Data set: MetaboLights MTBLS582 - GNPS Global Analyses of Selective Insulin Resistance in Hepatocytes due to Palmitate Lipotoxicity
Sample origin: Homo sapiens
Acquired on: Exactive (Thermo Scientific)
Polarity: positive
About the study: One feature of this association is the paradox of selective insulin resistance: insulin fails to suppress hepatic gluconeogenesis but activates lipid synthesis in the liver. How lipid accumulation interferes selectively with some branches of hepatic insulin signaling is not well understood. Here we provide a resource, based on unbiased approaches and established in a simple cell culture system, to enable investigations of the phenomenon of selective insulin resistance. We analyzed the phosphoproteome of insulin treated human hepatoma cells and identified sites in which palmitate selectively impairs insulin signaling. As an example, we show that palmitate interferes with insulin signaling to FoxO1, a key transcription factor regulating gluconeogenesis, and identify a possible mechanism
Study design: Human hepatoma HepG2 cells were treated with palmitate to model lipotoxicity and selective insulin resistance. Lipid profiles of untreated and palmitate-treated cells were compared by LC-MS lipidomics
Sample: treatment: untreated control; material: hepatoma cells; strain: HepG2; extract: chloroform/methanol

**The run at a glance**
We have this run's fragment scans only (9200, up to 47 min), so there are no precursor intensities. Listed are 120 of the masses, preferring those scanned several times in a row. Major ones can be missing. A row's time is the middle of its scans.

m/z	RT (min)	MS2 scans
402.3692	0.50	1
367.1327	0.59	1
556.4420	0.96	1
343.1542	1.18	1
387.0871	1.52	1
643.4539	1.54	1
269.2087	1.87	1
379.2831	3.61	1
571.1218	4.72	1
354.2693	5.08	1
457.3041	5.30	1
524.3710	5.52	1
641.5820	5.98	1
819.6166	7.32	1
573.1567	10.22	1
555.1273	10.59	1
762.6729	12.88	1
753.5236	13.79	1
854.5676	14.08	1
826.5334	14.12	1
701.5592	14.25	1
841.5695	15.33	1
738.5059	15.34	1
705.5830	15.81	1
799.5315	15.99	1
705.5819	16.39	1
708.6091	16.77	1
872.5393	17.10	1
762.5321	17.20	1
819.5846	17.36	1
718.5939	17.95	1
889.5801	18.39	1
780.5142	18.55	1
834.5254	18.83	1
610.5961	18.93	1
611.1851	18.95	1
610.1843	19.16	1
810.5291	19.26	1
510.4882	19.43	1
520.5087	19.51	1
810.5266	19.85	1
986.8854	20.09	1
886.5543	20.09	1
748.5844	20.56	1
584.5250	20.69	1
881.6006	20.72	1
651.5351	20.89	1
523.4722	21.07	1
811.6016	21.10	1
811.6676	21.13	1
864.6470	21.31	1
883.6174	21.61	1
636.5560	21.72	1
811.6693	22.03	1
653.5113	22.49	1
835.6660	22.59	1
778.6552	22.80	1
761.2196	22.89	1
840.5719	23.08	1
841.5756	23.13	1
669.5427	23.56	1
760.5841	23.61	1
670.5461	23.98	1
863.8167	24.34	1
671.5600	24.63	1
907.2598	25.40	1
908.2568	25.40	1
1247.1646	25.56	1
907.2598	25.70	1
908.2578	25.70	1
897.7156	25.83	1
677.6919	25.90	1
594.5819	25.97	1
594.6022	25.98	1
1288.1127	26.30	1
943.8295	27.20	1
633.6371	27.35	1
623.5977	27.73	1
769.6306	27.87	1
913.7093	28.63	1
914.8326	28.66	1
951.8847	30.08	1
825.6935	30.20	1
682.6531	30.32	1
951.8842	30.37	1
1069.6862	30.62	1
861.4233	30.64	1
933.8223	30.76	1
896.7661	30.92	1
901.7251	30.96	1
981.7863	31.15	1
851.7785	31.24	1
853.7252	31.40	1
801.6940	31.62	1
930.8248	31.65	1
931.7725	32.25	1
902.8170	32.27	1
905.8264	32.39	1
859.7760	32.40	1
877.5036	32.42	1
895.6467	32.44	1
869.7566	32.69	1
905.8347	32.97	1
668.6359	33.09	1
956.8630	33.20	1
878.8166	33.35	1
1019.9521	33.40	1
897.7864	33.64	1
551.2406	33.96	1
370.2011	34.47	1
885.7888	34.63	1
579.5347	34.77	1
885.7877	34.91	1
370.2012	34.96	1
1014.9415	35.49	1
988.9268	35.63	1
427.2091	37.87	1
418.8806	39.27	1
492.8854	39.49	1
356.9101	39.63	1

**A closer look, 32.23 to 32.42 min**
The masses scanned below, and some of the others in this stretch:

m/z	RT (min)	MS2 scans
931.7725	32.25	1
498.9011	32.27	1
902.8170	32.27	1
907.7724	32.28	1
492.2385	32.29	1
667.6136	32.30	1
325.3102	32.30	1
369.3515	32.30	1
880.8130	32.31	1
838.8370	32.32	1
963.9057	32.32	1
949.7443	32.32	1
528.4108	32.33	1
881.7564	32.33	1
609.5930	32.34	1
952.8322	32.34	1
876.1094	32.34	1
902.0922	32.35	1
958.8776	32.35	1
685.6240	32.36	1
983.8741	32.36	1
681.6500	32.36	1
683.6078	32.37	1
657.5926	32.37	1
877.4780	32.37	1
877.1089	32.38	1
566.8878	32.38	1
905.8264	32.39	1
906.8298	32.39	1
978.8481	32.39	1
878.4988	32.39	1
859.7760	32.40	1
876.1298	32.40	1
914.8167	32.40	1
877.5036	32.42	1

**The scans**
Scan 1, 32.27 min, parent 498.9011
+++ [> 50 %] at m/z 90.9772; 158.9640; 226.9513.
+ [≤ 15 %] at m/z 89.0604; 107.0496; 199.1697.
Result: Reads as salt cluster ion. Estimated probability 0.96.

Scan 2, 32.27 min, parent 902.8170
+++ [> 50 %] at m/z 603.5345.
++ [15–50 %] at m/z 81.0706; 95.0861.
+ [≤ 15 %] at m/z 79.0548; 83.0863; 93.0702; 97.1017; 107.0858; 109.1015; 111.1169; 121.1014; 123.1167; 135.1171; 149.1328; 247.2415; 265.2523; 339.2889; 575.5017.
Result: Lipid: TG 54:3 (C57H104O6, [M+NH4]+).
Peaks:
- 81.0706 C6H9+
- 83.0863 C6H11+
- 95.0861 C7H11+
- 97.1017 C7H13+
- 109.1015 C8H13+
- 111.1169 C8H15+
- 121.1014 C9H13+
- 123.1167 C9H15+
- 135.1171 C10H15+
- 149.1328 C11H17+

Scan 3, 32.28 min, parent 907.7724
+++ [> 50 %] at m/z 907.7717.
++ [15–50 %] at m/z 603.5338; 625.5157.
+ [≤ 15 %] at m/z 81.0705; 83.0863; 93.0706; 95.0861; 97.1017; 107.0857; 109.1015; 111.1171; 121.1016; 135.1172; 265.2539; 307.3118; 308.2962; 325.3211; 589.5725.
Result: Elutes with scan 2, and the two masses fit one molecule, C57H104O6, as [M+NH4]+ there and [M+Na]+ here. That would make the ion C57H104NaO6+.

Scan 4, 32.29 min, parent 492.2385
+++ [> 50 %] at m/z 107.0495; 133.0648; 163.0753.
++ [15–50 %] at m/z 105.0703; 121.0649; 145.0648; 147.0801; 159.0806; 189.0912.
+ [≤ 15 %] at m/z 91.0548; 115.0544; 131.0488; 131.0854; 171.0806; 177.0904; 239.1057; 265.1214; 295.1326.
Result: Ion C29H34NO6+, likely [M+NH4]+ of C29H30O6; structure open. Estimated probability 0.99. Likely class: Benzene and substituted derivatives.
Ranked candidates for C29H30O6 [M+NH4]+:
- c1ccc(OCC2CO2)c(Cc2cccc(Cc3ccccc3OCC3CO3)c2OCC2CO2)c1 9%
- CC(c1ccc(OCC2CO2)cc1)(c1ccc(OCC2CO2)cc1)c1ccc(OCC2CO2)cc1 6%
- c1cc(OCC2CO2)ccc1Cc1ccc(Cc2ccc(OCC3CO3)cc2)c(OCC2CO2)c1 4%
- other 81%
Peaks:
- 91.0548 C7H7+
- 105.0703 C8H9+
- 107.0495 C7H7O+
- 115.0544 C9H7+
- 121.0649 C8H9O+
- 131.0488 C9H7O+
- 131.0854 C10H11+
- 133.0648 C9H9O+
- 145.0648 C10H9O+
- 147.0801 C10H11O+
- 159.0806 C11H11O+
- 163.0753 C10H11O2+
- 171.0806 C12H11O+
- 189.0912 C12H13O2+

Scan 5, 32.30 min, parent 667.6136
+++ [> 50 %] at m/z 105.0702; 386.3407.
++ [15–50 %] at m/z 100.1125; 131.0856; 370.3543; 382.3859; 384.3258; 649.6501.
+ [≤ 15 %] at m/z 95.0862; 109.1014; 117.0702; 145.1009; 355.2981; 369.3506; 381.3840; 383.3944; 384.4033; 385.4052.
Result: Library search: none. Formula: undetermined. By mass alone: 131.0856 C10H11+, 117.0702 C9H9+, 105.0702 C8H9+, 100.1125 C6H14N+.

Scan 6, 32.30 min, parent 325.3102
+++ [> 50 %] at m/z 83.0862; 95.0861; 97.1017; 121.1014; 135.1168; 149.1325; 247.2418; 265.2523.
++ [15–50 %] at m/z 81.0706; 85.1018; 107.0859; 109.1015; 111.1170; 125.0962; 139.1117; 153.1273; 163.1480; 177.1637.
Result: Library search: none. Formula: undetermined. By mass alone: 125.0962 C8H13O+, 121.1014 C9H13+, 111.1170 C8H15+, 109.1015 C8H13+, 107.0859 C8H11+, 97.1017 C7H13+, 95.0861 C7H11+, 85.1018 C6H13+, 83.0862 C6H11+, 81.0706 C6H9+.

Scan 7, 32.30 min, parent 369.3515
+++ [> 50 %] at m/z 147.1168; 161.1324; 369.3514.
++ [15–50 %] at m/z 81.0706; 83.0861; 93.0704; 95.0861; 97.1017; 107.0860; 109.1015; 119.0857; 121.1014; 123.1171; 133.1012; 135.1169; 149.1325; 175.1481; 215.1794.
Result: Tentatively 5-beta-cholestan-3-beta,6-beta-diol, CC(C)CCCC(C)C1CCC2C3CC(O)C4CC(O)CCC4(C)C3CCC12C or a related isomer (C27H48O2, [M+H-2H2O]+). Estimated probability 0.68. Likely class: Steroids and steroid derivatives.
Peaks:
- 81.0706 C6H9+
- 83.0861 C6H11+
- 93.0704 C7H9+
- 95.0861 C7H11+
- 97.1017 C7H13+
- 107.0860 C8H11+
- 109.1015 C8H13+
- 119.0857 C9H11+
- 121.1014 C9H13+
- 123.1171 C9H15+
- 133.1012 C10H13+
- 135.1169 C10H15+
- 147.1168 C11H15+
- 149.1325 C11H17+
- 161.1324 C12H17+
- 175.1481 C13H19+
- 215.1794 C16H23+
- 369.3514 C27H45+ (precursor)

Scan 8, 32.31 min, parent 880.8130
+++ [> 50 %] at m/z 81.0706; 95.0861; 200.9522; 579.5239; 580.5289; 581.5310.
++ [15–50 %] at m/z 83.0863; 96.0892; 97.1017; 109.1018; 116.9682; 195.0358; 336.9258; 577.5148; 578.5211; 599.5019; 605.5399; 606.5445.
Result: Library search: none. Formula: undetermined. By mass alone: 109.1018 C8H13+, 97.1017 C7H13+, 95.0861 C7H11+, 83.0863 C6H11+, 81.0706 C6H9+.

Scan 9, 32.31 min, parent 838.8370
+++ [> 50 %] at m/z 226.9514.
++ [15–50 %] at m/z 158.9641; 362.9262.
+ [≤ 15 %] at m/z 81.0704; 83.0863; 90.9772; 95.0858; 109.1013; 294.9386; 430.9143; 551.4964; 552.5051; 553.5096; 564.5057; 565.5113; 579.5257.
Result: Reads as salt cluster ion. Estimated probability 0.82.

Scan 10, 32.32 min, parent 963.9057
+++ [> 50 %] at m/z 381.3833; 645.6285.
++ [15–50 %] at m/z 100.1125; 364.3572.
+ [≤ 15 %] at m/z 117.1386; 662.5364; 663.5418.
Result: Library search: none. Formula: undetermined. By mass alone: 117.1386 C6H17N2+, 100.1125 C6H14N+.

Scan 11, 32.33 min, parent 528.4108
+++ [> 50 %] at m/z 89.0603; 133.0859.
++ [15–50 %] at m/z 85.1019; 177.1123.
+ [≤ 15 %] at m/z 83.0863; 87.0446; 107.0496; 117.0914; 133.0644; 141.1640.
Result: Tentatively CCCCCCCCCCOCCOCCOCCOCCOCCOCCOCCOCCO or a related isomer (C26H54O9, [M+NH4]+). Estimated probability 0.52. Likely class: Organooxygen compounds.
Ranked candidates for C26H54O9 [M+NH4]+:
- CCCCCCCCCCOCCOCCOCCOCCOCCOCCOCCOCCO 47%
- CC(C)CCCCCCCOCCOCCOCCOCCOCCOCCOCCOCCO 8%
- CCCCCC(CCC)COCCOCCOCCOCCOCCOCCOCCOCCO 4%
- other 41%
Peaks:
- 83.0863 C6H11+
- 85.1019 C6H13+
- 87.0446 C4H7O2+
- 89.0603 C4H9O2+
- 107.0496 C7H7O+
- 133.0644 C9H9O+
- 133.0859 C6H13O3+
- 177.1123 C8H17O4+

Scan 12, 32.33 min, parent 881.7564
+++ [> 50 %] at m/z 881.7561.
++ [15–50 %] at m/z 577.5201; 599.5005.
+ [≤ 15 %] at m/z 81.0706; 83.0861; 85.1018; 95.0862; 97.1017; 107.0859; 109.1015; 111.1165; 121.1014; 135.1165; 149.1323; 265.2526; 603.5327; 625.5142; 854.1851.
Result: Composition C55H102NaO6+; not identified further. Estimated probability 0.98. Likely class: Glycerolipids.
Peaks:
- 81.0706 C6H9+
- 83.0861 C6H11+
- 85.1018 C6H13+
- 95.0862 C7H11+
- 97.1017 C7H13+
- 109.1015 C8H13+
- 121.1014 C9H13+
- 135.1165 C10H15+
- 149.1323 C11H17+
- 881.7561 C55H102NaO6+ (precursor)

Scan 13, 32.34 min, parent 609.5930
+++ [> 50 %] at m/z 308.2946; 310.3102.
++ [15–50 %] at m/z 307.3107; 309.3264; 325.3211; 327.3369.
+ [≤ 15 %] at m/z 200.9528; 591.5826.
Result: Composition C38H77N2O3+; not identified further.

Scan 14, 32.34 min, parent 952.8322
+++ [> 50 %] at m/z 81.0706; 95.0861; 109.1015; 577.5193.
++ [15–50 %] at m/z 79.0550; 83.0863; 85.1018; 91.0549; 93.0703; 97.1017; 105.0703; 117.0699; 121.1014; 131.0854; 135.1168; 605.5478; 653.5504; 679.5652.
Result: triacylglycerol; TG 58:6; C61H106O6; [M+NH4]+. Only the total of carbons and double bonds is known.
Peaks:
- 79.0550 C6H7+
- 81.0706 C6H9+
- 83.0863 C6H11+
- 85.1018 C6H13+
- 91.0549 C7H7+
- 93.0703 C7H9+
- 95.0861 C7H11+
- 97.1017 C7H13+
- 105.0703 C8H9+
- 109.1015 C8H13+
- 117.0699 C9H9+
- 121.1014 C9H13+
- 131.0854 C10H11+
- 135.1168 C10H15+

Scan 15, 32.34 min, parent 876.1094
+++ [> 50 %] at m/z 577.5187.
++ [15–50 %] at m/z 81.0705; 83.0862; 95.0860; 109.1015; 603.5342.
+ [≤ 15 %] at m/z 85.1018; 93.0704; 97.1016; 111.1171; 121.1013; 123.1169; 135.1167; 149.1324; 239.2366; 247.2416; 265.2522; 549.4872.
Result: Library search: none. Formula: undetermined. By mass alone: 123.1169 C9H15+, 121.1013 C9H13+, 111.1171 C8H15+, 109.1015 C8H13+, 97.1016 C7H13+, 95.0860 C7H11+, 85.1018 C6H13+, 83.0862 C6H11+, 81.0705 C6H9+.

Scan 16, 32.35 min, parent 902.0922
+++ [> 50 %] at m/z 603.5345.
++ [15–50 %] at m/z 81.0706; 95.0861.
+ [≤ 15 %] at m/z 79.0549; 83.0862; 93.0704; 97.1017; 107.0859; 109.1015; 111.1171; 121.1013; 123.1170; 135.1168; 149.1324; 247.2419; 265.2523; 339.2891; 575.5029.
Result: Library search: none. Formula: undetermined. By mass alone: 121.1013 C9H13+, 111.1171 C8H15+, 109.1015 C8H13+, 97.1017 C7H13+, 95.0861 C7H11+, 93.0704 C7H9+, 83.0862 C6H11+, 81.0706 C6H9+.

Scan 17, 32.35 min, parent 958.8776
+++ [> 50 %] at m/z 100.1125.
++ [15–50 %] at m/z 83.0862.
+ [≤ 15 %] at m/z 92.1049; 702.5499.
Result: Tentative composition C61H116NO6+. Estimated probability 0.68.
Peaks:
- 83.0862 C6H11+

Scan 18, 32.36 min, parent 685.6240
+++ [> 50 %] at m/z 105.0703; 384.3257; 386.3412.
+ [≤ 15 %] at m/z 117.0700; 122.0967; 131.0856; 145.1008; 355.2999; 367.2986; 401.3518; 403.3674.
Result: Tentative composition C44H81N2O3+.

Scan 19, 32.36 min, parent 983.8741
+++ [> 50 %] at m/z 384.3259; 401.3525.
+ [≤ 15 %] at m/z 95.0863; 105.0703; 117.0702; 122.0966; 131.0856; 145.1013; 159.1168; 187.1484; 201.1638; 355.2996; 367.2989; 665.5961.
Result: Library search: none. Formula: undetermined. By mass alone: 131.0856 C10H11+, 117.0702 C9H9+, 105.0703 C8H9+.

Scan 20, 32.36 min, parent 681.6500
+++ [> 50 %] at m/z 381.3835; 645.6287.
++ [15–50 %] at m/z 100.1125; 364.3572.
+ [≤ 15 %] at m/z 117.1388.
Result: Composition C42H85N2O4+; not identified further.

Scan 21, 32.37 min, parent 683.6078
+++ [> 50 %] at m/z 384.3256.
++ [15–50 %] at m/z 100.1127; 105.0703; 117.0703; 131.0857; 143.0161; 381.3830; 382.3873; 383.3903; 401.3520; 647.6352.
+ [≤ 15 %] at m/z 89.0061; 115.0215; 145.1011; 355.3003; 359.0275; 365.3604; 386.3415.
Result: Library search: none. Formula: undetermined. Losses from the precursor: HCl to 647.6352. By mass alone: 131.0857 C10H11+, 117.0703 C9H9+, 105.0703 C8H9+, 100.1127 C6H14N+.

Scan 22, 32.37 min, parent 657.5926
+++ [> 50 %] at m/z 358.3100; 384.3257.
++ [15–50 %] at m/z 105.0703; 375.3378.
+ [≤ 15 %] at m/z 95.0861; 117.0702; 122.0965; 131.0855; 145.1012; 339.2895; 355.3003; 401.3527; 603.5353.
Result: Tentative composition C42H77N2O3+.

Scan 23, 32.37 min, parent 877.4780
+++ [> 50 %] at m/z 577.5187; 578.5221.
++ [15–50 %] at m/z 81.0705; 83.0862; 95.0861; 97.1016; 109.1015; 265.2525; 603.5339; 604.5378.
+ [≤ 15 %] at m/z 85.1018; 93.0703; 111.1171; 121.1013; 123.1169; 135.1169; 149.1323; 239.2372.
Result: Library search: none. Formula: undetermined. By mass alone: 135.1169 C10H15+, 123.1169 C9H15+, 121.1013 C9H13+, 111.1171 C8H15+, 109.1015 C8H13+, 97.1016 C7H13+, 95.0861 C7H11+, 93.0703 C7H9+, 85.1018 C6H13+, 83.0862 C6H11+, 81.0705 C6H9+.

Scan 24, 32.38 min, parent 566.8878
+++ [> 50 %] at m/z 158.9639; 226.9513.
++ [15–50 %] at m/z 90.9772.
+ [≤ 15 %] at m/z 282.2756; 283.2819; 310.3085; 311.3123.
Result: Reads as salt cluster ion. Estimated probability 0.80.

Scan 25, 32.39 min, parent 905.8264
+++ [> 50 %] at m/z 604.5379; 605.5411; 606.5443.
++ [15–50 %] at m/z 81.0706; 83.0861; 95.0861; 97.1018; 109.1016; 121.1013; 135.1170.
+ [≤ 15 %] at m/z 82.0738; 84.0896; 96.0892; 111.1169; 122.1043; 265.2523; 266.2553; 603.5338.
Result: Tentative composition C56H109N2O6+. Another ion of the same compound would help confirm this. Estimated probability 0.89.
Peaks:
- 81.0706 C6H9+
- 83.0861 C6H11+
- 95.0861 C7H11+
- 97.1018 C7H13+
- 109.1016 C8H13+
- 111.1169 C8H15+
- 121.1013 C9H13+
- 135.1170 C10H15+
- 603.5338 C34H71N2O6+
- 605.5411 C38H71NO4+•

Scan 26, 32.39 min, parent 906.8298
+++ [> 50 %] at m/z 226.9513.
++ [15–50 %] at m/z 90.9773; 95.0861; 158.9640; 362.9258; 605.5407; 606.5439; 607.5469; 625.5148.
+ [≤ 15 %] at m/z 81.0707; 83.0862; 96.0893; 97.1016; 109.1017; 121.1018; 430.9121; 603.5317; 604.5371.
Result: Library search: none. Formula: undetermined. By mass alone: 121.1018 C9H13+, 109.1017 C8H13+, 97.1016 C7H13+, 95.0861 C7H11+, 83.0862 C6H11+, 81.0707 C6H9+.

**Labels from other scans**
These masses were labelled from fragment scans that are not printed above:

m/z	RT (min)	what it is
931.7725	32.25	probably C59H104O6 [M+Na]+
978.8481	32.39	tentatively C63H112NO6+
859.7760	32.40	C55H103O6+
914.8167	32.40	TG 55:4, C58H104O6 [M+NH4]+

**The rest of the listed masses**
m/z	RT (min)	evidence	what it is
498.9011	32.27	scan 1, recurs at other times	probably a salt cluster ion (perhaps background, or a peak's tail)
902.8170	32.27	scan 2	TG 54:3, C57H104O6 [M+NH4]+
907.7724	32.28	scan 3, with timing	probably [M+Na]+ of the molecule that gives 902.8170 (TG 54:3)
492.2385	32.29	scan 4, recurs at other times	probably C29H30O6 [M+NH4]+ (perhaps background, or a peak's tail)
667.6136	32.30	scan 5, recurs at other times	unlabelled (perhaps background, or a peak's tail)
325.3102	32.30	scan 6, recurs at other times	unlabelled (perhaps background, or a peak's tail)
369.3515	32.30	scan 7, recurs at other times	tentatively 5-beta-cholestan-3-beta,6-beta-diol or an isomer, C27H48O2 [M+H-2H2O]+ (perhaps background, or a peak's tail)
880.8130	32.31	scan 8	unlabelled
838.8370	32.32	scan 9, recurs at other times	probably a salt cluster ion (perhaps background, or a peak's tail)
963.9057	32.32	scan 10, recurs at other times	unlabelled (perhaps background, or a peak's tail)
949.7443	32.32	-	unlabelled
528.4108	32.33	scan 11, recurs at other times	tentatively CCCCCCCCCCOCCOCCOCCOCCOCCOCCOCCOCCO or an isomer, C26H54O9 [M+NH4]+, usually a lab contaminant (perhaps background, or a peak's tail)
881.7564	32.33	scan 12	C55H102NaO6+
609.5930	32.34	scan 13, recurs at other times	probably C38H77N2O3+ (perhaps background, or a peak's tail)
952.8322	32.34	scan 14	TG 58:6, C61H106O6 [M+NH4]+
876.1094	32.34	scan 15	unlabelled
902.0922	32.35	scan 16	unlabelled
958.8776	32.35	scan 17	tentatively C61H116NO6+
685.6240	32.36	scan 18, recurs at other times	tentatively C44H81N2O3+ (perhaps background, or a peak's tail)
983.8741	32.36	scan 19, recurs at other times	unlabelled (perhaps background, or a peak's tail)
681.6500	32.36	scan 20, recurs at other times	probably C42H85N2O4+ (perhaps background, or a peak's tail)
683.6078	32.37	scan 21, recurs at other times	unlabelled (perhaps background, or a peak's tail)
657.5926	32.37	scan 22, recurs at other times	tentatively C42H77N2O3+ (perhaps background, or a peak's tail)
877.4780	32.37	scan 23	unlabelled
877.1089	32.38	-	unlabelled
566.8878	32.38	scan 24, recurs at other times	probably a salt cluster ion (perhaps background, or a peak's tail)
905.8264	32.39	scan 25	tentatively C56H109N2O6+
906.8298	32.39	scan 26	unlabelled
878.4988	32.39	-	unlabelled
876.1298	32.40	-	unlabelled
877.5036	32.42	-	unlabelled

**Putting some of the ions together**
- At 32.27 min, 2 masses probably come from one molecule, TG 54:3 (C57H104O6): 902.8170 [M+NH4]+ and 907.7724 [M+Na]+.